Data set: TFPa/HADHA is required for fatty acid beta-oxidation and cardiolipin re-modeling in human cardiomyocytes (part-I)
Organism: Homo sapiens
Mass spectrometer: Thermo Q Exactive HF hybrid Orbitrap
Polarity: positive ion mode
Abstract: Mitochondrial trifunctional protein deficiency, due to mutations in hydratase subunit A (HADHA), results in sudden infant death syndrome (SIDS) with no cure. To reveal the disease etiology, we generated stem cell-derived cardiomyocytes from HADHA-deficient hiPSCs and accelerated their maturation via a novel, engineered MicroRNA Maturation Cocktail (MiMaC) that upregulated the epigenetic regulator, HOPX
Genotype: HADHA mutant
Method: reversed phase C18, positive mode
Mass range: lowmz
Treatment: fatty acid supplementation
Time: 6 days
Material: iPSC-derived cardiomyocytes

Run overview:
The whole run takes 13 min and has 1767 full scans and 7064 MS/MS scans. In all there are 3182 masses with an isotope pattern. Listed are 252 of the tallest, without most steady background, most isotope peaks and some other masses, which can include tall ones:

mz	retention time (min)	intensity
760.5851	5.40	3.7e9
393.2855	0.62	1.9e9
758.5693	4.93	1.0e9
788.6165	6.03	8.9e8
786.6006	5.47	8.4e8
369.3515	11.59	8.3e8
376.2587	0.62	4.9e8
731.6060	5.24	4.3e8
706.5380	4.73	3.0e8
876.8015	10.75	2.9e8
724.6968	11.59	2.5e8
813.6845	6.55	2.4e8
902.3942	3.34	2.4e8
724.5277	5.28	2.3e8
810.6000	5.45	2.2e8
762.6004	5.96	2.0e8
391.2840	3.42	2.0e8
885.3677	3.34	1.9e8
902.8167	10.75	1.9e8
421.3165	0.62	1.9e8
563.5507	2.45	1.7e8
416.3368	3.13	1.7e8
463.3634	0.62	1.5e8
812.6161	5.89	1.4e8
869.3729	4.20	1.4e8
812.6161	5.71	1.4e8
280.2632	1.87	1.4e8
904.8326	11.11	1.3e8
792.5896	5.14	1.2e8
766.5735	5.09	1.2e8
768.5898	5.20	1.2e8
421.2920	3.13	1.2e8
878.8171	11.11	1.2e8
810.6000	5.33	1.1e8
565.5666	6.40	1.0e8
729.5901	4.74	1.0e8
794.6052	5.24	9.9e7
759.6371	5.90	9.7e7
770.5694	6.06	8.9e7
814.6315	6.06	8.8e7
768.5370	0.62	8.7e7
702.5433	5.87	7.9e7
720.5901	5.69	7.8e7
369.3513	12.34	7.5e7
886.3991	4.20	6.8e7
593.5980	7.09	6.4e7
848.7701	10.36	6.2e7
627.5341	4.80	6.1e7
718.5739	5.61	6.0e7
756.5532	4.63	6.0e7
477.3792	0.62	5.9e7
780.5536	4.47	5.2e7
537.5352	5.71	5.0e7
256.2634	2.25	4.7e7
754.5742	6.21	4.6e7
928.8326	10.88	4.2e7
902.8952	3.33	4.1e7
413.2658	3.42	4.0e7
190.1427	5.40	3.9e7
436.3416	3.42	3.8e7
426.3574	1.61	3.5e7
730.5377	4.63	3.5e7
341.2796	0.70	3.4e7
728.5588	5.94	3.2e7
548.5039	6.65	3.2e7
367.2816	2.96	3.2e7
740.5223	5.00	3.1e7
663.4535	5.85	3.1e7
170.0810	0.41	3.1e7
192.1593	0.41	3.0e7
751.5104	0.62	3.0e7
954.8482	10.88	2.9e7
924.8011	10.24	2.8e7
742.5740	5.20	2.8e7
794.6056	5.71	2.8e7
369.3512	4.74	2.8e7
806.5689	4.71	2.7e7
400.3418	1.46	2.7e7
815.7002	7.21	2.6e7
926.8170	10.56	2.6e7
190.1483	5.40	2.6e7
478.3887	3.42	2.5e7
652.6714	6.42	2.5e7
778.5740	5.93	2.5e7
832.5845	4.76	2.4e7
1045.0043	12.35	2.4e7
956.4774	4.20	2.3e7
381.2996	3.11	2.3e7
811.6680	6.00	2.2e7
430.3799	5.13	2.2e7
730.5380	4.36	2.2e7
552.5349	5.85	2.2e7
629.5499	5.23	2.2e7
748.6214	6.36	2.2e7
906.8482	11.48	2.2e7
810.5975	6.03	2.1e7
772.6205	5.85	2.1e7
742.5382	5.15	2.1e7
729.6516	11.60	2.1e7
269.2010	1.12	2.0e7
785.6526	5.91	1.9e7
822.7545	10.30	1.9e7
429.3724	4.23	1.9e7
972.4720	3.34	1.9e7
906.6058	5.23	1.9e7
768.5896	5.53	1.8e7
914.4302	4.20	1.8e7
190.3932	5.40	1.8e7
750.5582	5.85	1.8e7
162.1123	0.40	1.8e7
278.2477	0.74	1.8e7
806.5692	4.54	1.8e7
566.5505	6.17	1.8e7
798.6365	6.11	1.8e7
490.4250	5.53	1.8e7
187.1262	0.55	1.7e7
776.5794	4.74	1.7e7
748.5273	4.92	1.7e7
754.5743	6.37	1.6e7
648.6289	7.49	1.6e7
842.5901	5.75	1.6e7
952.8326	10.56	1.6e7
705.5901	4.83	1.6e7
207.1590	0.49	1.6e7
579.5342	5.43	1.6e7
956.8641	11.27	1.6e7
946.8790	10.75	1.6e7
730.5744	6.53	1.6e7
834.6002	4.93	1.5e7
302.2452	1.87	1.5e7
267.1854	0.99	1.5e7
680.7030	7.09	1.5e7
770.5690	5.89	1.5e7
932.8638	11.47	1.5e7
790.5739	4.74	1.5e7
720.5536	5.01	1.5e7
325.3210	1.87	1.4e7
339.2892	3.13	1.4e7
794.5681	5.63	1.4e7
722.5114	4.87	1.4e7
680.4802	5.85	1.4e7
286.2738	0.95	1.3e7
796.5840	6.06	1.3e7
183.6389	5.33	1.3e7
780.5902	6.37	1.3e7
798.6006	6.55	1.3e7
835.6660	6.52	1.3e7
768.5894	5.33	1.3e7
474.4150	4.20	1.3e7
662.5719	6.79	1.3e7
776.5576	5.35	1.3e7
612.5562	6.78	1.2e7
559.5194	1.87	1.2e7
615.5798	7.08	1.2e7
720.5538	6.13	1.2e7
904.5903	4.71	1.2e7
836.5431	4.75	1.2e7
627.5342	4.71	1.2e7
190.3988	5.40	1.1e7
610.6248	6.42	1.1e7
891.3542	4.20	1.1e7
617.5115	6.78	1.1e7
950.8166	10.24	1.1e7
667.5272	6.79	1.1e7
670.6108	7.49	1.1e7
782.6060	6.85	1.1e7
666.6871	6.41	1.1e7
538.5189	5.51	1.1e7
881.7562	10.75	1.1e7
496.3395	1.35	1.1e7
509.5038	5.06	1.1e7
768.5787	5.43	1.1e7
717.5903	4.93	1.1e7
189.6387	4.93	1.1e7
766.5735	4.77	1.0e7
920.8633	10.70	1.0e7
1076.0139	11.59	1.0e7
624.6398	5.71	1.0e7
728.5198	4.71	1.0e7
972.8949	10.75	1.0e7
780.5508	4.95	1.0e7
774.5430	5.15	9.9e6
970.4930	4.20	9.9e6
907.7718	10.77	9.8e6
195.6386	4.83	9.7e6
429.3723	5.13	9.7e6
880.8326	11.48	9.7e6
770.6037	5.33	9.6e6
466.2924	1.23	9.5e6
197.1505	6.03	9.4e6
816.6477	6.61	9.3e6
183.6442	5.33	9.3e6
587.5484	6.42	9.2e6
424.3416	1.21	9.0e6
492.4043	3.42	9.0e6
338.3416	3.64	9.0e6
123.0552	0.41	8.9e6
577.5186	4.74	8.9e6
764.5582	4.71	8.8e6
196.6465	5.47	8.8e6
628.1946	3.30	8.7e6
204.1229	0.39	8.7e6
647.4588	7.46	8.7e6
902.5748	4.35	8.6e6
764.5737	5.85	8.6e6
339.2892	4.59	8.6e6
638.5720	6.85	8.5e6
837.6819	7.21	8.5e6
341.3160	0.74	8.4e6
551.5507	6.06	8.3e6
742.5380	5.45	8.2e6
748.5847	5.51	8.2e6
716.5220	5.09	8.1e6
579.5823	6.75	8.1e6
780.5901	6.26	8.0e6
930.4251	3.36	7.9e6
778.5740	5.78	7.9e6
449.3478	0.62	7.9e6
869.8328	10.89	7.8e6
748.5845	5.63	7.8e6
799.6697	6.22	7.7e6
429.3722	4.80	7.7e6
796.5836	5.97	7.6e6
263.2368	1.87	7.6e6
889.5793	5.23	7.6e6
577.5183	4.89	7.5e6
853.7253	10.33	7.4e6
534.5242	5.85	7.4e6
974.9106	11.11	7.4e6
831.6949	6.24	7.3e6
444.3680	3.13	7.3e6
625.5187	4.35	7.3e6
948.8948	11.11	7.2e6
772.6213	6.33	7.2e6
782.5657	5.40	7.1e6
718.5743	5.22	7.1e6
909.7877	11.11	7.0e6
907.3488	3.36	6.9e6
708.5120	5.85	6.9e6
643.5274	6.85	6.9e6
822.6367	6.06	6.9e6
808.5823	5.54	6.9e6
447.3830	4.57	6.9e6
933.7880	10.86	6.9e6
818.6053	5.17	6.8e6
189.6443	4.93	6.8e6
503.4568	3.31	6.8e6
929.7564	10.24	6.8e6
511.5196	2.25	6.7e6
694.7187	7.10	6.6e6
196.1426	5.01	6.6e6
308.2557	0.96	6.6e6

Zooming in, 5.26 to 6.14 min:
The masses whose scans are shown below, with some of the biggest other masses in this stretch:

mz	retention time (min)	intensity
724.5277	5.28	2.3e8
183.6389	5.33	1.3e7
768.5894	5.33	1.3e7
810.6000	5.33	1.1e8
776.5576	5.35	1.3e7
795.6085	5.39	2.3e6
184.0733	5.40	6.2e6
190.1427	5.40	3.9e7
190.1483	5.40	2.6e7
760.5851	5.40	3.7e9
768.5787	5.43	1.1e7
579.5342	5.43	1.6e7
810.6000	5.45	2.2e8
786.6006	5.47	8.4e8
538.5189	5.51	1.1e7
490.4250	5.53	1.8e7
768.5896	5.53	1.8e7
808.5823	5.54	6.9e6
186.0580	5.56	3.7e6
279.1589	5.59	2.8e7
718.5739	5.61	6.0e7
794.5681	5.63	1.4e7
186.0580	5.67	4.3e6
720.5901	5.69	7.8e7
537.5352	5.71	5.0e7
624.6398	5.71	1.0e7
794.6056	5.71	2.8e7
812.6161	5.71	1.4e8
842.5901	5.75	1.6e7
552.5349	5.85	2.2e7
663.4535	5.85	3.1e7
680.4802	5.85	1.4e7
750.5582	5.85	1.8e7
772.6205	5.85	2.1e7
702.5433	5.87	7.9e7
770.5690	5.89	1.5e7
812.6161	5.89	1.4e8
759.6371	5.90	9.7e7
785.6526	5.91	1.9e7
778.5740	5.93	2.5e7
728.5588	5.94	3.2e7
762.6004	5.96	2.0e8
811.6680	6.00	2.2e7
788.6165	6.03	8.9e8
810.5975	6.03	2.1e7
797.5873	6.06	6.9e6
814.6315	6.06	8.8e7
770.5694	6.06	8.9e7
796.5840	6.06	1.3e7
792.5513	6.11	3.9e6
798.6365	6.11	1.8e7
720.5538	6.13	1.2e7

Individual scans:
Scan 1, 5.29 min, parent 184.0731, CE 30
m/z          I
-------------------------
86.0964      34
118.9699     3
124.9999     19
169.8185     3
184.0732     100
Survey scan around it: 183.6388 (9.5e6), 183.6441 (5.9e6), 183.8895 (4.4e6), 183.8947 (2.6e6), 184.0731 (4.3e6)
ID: Tentative composition C5H15NO4P+. May be an in-source fragment. The spectrum may be mixed.
Annotated peaks: 86.0964: C5H12N+ (loss of H3PO4) | 124.9999: C2H6O4P+ (loss of C3H9N) | 184.0732: C5H15NO4P+ precursor

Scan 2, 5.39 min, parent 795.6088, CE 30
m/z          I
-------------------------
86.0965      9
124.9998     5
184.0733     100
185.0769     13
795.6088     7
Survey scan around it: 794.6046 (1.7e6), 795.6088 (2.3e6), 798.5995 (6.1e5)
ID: Likely the lipid PC O-38:5 (C46H84NO7P, [M+H]+). What was isolated is the M+1 isotope of that ion.

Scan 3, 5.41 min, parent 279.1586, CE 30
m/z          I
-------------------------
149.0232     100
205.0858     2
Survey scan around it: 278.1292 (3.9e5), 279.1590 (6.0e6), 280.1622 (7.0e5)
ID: [M+H]+ of C16H22O4; probably Dibutyl phthalate, CCCCOC(=O)c1ccccc1C(=O)OCCCC or a near isomer. Likely class: Benzene and substituted derivatives.
Possible structures for C16H22O4 [M+H]+ (probability): Dibutyl phthalate, CCCCOC(=O)c1ccccc1C(=O)OCCCC: 0.44 | Diisobutyl phthalate, CC(C)COC(=O)c1ccccc1C(=O)OCC(C)C: 0.08 | Octyl hydrogen phthalate, CCCCCCCCOC(=O)c1ccccc1C(=O)O: 0.05 | MEHP, CCCCC(CC)COC(=O)c1ccccc1C(=O)O: 0.04 | something else: 0.39
Annotated peaks: 149.0232: C8H5O3+

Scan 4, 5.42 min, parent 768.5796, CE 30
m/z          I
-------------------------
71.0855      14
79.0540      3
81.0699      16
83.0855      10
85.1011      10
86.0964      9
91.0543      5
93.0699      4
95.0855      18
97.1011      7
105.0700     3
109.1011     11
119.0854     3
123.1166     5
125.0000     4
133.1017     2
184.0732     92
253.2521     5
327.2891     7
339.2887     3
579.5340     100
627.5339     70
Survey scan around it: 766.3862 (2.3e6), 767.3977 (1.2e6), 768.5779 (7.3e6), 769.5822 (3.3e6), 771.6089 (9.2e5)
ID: Small ions: 109.1011 C8H13+, 97.1011 C7H13+, 95.0855 C7H11+, 86.0964 C5H12N+, 85.1011 C6H13+, 83.0855 C6H11+, 81.0699 C6H9+, 71.0855 C5H11+.

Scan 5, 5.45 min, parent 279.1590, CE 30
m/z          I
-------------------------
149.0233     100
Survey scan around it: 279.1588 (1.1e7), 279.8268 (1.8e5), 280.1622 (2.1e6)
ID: [M+H]+ of C16H22O4; a weak lead is Dibutyl phthalate, CCCCOC(=O)c1ccccc1C(=O)OCCCC or something close to it. Likely class: Benzene and substituted derivatives.
Possible structures for C16H22O4 [M+H]+ (probability): Dibutyl phthalate, CCCCOC(=O)c1ccccc1C(=O)OCCCC: 0.44 | Diisobutyl phthalate, CC(C)COC(=O)c1ccccc1C(=O)OCC(C)C: 0.07 | Octyl hydrogen phthalate, CCCCCCCCOC(=O)c1ccccc1C(=O)O: 0.05 | MEHP, CCCCC(CC)COC(=O)c1ccccc1C(=O)O: 0.04 | something else: 0.40
Annotated peaks: 149.0233: C8H5O3+

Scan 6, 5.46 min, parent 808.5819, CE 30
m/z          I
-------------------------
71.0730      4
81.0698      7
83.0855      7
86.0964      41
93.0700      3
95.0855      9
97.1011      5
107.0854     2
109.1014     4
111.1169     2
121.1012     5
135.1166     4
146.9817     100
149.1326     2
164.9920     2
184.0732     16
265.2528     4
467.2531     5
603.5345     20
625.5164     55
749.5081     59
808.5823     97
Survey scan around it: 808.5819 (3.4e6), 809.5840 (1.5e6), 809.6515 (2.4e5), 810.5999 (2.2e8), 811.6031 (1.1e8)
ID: Ion C44H84NNaO8P+, likely [M+Na]+ of C44H84NO8P; structure open. Likely class: Glycerophospholipids.
Annotated peaks: 81.0698: C6H9+ | 83.0855: C6H11+ | 86.0964: C5H12N+ | 95.0855: C7H11+ | 97.1011: C7H13+ | 109.1014: C8H13+ | 121.1012: C9H13+ | 135.1166: C10H15+ | 146.9817: C2H5NaO4P+ | 467.2531: C23H41NaO6P+ | 603.5345: C39H71O4+ | 749.5081: C41H75NaO8P+ (loss of C3H9N) | 808.5823: C44H84NNaO8P+ precursor

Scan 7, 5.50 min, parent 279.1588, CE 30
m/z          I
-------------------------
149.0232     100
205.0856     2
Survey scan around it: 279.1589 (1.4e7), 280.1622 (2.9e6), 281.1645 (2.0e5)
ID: [M+H]+ of C16H22O4; a weak lead is Dibutyl phthalate, CCCCOC(=O)c1ccccc1C(=O)OCCCC or something close to it.
Possible structures for C16H22O4 [M+H]+ (probability): Dibutyl phthalate, CCCCOC(=O)c1ccccc1C(=O)OCCCC: 0.44 | Diisobutyl phthalate, CC(C)COC(=O)c1ccccc1C(=O)OCC(C)C: 0.07 | Octyl hydrogen phthalate, CCCCCCCCOC(=O)c1ccccc1C(=O)O: 0.05 | MEHP, CCCCC(CC)COC(=O)c1ccccc1C(=O)O: 0.03 | something else: 0.41
Annotated peaks: 149.0232: C8H5O3+

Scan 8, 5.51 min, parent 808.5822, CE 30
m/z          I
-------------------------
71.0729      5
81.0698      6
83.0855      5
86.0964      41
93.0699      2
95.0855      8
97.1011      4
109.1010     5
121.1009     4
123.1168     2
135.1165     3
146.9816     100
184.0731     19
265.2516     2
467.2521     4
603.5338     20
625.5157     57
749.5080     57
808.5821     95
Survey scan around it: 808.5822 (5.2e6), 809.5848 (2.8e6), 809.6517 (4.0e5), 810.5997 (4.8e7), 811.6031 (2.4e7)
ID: Ion C44H84NNaO8P+, likely [M+Na]+ of C44H84NO8P; structure open. Likely class: Glycerophospholipids.
Annotated peaks: 81.0698: C6H9+ | 83.0855: C6H11+ | 86.0964: C5H12N+ | 95.0855: C7H11+ | 109.1010: C8H13+ | 121.1009: C9H13+ | 146.9816: C2H5NaO4P+ | 467.2521: C23H41NaO6P+ | 749.5080: C41H75NaO8P+ (loss of C3H9N) | 808.5821: C44H84NNaO8P+ precursor

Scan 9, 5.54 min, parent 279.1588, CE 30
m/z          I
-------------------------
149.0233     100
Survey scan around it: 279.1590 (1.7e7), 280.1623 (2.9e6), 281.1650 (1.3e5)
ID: [M+H]+ of C16H22O4; a weak lead is Dibutyl phthalate, CCCCOC(=O)c1ccccc1C(=O)OCCCC or something close to it.
Possible structures for C16H22O4 [M+H]+ (probability): Dibutyl phthalate, CCCCOC(=O)c1ccccc1C(=O)OCCCC: 0.44 | Diisobutyl phthalate, CC(C)COC(=O)c1ccccc1C(=O)OCC(C)C: 0.06 | Octyl hydrogen phthalate, CCCCCCCCOC(=O)c1ccccc1C(=O)O: 0.05 | MEHP, CCCCC(CC)COC(=O)c1ccccc1C(=O)O: 0.04 | something else: 0.41
Annotated peaks: 149.0233: C8H5O3+

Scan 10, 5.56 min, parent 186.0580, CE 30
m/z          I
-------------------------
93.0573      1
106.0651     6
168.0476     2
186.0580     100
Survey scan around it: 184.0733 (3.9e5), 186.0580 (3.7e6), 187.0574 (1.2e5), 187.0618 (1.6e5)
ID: Tentative composition C8H12NO2S+. This spectrum alone may not be enough to confirm it.
Annotated peaks: 93.0573: C6H7N+• | 106.0651: C7H8N+ (loss of CH4O2S) | 168.0476: C8H10NOS+ (loss of H2O) | 186.0580: C8H12NO2S+ precursor

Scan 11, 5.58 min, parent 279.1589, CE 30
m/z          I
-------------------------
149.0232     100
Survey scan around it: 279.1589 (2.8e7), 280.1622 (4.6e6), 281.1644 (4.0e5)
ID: [M+H]+ of C16H22O4; a weak lead is Dibutyl phthalate, CCCCOC(=O)c1ccccc1C(=O)OCCCC or something close to it. Likely class: Benzene and substituted derivatives.
Possible structures for C16H22O4 [M+H]+ (probability): Dibutyl phthalate, CCCCOC(=O)c1ccccc1C(=O)OCCCC: 0.44 | Diisobutyl phthalate, CC(C)COC(=O)c1ccccc1C(=O)OCC(C)C: 0.06 | Octyl hydrogen phthalate, CCCCCCCCOC(=O)c1ccccc1C(=O)O: 0.05 | MEHP, CCCCC(CC)COC(=O)c1ccccc1C(=O)O: 0.04 | something else: 0.41
Annotated peaks: 149.0232: C8H5O3+

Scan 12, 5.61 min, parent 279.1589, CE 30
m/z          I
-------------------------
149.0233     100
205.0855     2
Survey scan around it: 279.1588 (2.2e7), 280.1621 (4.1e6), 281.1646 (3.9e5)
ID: Ion C16H23O4+, likely [M+H]+ of C16H22O4; structure open.
Possible structures for C16H22O4 [M+H]+ (probability): Dibutyl phthalate, CCCCOC(=O)c1ccccc1C(=O)OCCCC: 0.39 | Diisobutyl phthalate, CC(C)COC(=O)c1ccccc1C(=O)OCC(C)C: 0.11 | Octyl hydrogen phthalate, CCCCCCCCOC(=O)c1ccccc1C(=O)O: 0.06 | MEHP, CCCCC(CC)COC(=O)c1ccccc1C(=O)O: 0.04 | something else: 0.40
Annotated peaks: 149.0233: C8H5O3+

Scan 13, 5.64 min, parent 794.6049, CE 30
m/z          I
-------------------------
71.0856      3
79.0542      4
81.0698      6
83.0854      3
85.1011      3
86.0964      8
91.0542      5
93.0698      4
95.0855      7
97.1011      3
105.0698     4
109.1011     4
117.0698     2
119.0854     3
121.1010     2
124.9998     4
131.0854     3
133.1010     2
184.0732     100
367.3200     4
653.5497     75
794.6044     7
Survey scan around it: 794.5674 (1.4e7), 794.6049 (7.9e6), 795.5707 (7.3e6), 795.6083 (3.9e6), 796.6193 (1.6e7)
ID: Ion C46H85NO7P+, likely [M+H]+ of C46H84NO7P; structure open. Likely class: Glycerophospholipids. The spectrum may be mixed.
Annotated peaks: 81.0698: C6H9+ | 86.0964: C5H12N+ | 91.0542: C7H7+ | 95.0855: C7H11+ | 124.9998: C2H6O4P+ | 184.0732: C5H15NO4P+ | 367.3200: C23H43O3+ | 653.5497: C43H73O4+ | 794.6044: C46H85NO7P+ precursor

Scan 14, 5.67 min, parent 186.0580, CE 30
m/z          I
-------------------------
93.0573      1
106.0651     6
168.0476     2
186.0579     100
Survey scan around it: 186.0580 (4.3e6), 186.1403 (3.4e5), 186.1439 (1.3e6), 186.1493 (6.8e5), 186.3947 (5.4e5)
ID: Tentative composition C8H12NO2S+. This spectrum alone may not be enough to confirm it.
Annotated peaks: 93.0573: C6H7N+• | 106.0651: C7H8N+ (loss of CH4O2S) | 168.0476: C8H10NOS+ (loss of H2O) | 186.0579: C8H12NO2S+ precursor

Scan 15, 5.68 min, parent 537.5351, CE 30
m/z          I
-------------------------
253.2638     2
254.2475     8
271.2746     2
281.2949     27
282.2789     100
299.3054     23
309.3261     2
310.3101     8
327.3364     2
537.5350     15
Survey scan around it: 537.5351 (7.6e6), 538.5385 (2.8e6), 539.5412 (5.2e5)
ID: [M+H]+ of C34H68N2O2; a weak lead is N-[2-(hexadecanoylamino)ethyl]hexadecanamide, CCCCCCCCCCCCCCCC(=O)NCCNC(=O)CCCCCCCCCCCCCCC or something close to it.
Annotated peaks: 254.2475: C16H32NO+ | 281.2949: C18H37N2+ | 282.2789: C18H36NO+ | 299.3054: C18H39N2O+ | 310.3101: C20H40NO+ | 537.5350: C34H69N2O2+ precursor

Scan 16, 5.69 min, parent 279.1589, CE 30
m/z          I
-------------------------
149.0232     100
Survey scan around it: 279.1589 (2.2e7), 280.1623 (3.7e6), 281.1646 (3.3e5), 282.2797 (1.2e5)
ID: [M+H]+ of C16H22O4; a weak lead is Dibutyl phthalate, CCCCOC(=O)c1ccccc1C(=O)OCCCC or something close to it.
Possible structures for C16H22O4 [M+H]+ (probability): Dibutyl phthalate, CCCCOC(=O)c1ccccc1C(=O)OCCCC: 0.44 | Diisobutyl phthalate, CC(C)COC(=O)c1ccccc1C(=O)OCC(C)C: 0.06 | Octyl hydrogen phthalate, CCCCCCCCOC(=O)c1ccccc1C(=O)O: 0.05 | MEHP, CCCCC(CC)COC(=O)c1ccccc1C(=O)O: 0.04 | something else: 0.41
Annotated peaks: 149.0232: C8H5O3+

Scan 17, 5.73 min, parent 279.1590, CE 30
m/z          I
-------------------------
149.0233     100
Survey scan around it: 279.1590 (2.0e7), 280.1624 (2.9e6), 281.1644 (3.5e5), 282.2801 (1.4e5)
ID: [M+H]+ of C16H22O4; a weak lead is Dibutyl phthalate, CCCCOC(=O)c1ccccc1C(=O)OCCCC or something close to it. Likely class: Benzene and substituted derivatives.
Possible structures for C16H22O4 [M+H]+ (probability): Dibutyl phthalate, CCCCOC(=O)c1ccccc1C(=O)OCCCC: 0.44 | Diisobutyl phthalate, CC(C)COC(=O)c1ccccc1C(=O)OCC(C)C: 0.06 | Octyl hydrogen phthalate, CCCCCCCCOC(=O)c1ccccc1C(=O)O: 0.05 | MEHP, CCCCC(CC)COC(=O)c1ccccc1C(=O)O: 0.04 | something else: 0.41
Annotated peaks: 149.0233: C8H5O3+

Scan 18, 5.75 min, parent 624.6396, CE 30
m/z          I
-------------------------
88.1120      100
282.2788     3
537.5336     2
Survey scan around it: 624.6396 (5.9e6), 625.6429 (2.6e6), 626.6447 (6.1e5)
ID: Small ions: 88.1120 C5H14N+. Formula candidates: C39H82N3O2+ 0.44.

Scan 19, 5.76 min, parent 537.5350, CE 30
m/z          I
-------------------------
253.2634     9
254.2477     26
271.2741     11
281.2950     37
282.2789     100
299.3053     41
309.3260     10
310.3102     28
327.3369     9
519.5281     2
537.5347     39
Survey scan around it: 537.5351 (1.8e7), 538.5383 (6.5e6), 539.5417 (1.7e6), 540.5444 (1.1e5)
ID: [M+H]+ of C34H68N2O2; a weak lead is N-[2-(hexadecanoylamino)ethyl]hexadecanamide, CCCCCCCCCCCCCCCC(=O)NCCNC(=O)CCCCCCCCCCCCCCC or something close to it.
Annotated peaks: 253.2634: C16H33N2+ | 254.2477: C16H32NO+ | 271.2741: C16H35N2O+ | 281.2950: C18H37N2+ | 282.2789: C18H36NO+ | 299.3053: C18H39N2O+ | 309.3260: C20H41N2+ | 310.3102: C20H40NO+ | 327.3369: C20H43N2O+ | 537.5347: C34H69N2O2+ precursor

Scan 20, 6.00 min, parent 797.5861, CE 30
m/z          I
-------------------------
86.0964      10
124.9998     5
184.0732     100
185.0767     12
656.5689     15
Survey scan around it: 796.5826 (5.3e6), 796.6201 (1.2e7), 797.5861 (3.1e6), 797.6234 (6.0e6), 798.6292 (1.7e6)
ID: Ion formula C45H83NO8P+; adduct and structure open. What was isolated is the M+1 isotope of that ion. The spectrum may be mixed.

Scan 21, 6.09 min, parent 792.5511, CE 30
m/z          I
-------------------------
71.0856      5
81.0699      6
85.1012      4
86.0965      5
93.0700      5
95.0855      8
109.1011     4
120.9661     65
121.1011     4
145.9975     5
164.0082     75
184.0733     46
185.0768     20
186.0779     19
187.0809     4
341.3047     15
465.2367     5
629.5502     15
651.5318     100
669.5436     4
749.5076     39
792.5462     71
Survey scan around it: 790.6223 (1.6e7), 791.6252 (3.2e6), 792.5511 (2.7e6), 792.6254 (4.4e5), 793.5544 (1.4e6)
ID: Losses from the precursor: C2H8NO4P to 651.5318. Small ions: 95.0855 C7H11+, 93.0700 C7H9+, 81.0699 C6H9+, 71.0856 C5H11+.

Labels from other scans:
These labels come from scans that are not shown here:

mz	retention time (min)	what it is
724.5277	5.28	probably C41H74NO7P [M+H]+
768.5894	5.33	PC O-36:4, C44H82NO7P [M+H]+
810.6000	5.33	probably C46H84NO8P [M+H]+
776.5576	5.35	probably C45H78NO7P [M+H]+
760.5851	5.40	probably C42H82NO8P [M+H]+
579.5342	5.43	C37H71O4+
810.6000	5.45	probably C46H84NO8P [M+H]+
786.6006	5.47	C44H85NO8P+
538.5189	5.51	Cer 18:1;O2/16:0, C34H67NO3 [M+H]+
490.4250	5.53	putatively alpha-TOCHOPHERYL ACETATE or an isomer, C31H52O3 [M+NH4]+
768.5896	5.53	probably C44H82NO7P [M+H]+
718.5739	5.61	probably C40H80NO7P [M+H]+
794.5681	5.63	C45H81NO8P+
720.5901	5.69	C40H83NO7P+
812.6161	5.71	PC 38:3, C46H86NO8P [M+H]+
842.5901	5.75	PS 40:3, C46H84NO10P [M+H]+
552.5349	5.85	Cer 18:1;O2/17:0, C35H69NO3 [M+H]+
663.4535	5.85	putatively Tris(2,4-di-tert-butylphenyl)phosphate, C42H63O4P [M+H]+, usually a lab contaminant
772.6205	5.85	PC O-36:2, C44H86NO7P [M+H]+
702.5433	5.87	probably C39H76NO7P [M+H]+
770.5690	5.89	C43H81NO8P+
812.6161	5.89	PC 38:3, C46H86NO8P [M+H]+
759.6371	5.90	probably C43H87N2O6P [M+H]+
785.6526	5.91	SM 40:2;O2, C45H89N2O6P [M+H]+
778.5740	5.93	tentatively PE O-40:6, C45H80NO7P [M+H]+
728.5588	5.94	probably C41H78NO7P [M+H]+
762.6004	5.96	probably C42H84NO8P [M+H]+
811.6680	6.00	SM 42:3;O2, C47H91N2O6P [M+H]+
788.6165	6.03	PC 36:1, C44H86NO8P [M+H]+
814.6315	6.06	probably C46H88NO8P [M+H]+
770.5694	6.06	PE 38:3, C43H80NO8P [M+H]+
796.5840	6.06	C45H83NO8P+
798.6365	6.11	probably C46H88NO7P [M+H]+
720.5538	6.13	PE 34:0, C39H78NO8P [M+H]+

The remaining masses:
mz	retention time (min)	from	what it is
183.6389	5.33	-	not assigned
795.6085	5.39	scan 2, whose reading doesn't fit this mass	not assigned
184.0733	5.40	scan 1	tentatively C5H15NO4P+ (the spectrum may be mixed)
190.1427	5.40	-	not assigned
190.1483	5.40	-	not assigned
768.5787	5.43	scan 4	not assigned
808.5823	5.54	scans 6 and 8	probably C44H84NO8P [M+Na]+
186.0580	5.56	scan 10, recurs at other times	tentatively C8H12NO2S+ (perhaps background, or a peak's tail)
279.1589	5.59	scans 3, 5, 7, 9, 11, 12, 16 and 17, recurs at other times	likely Dibutyl phthalate or an isomer, C16H22O4 [M+H]+, usually a lab contaminant (perhaps background, or a peak's tail)
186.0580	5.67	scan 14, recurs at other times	tentatively C8H12NO2S+ (perhaps background, or a peak's tail)
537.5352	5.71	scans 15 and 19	tentatively N-[2-(hexadecanoylamino)ethyl]hexadecanamide or an isomer, C34H68N2O2 [M+H]+, usually a lab contaminant
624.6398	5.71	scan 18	not assigned
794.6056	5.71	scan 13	probably C46H84NO7P [M+H]+ (the spectrum may be mixed)
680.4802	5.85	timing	probably [M+NH4]+ of the molecule that gives 663.4535 (putatively Tris(2,4-di-tert-butylphenyl)phosphate), usually a lab contaminant
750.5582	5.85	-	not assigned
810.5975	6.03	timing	probably [M+Na]+ of the molecule that gives 788.6165 (PC 36:1)
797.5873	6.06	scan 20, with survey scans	probably an isotope peak of 796.5840
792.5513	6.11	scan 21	not assigned

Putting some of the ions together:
- At 5.85 min, 2 masses probably come from one molecule, putatively Tris(2,4-di-tert-butylphenyl)phosphate (C42H63O4P), usually a lab contaminant: 663.4535 [M+H]+ and 680.4802 [M+NH4]+.
- At 6.03 min, 2 masses probably come from one molecule, PC 36:1 (C44H86NO8P): 788.6165 [M+H]+ and 810.5975 [M+Na]+.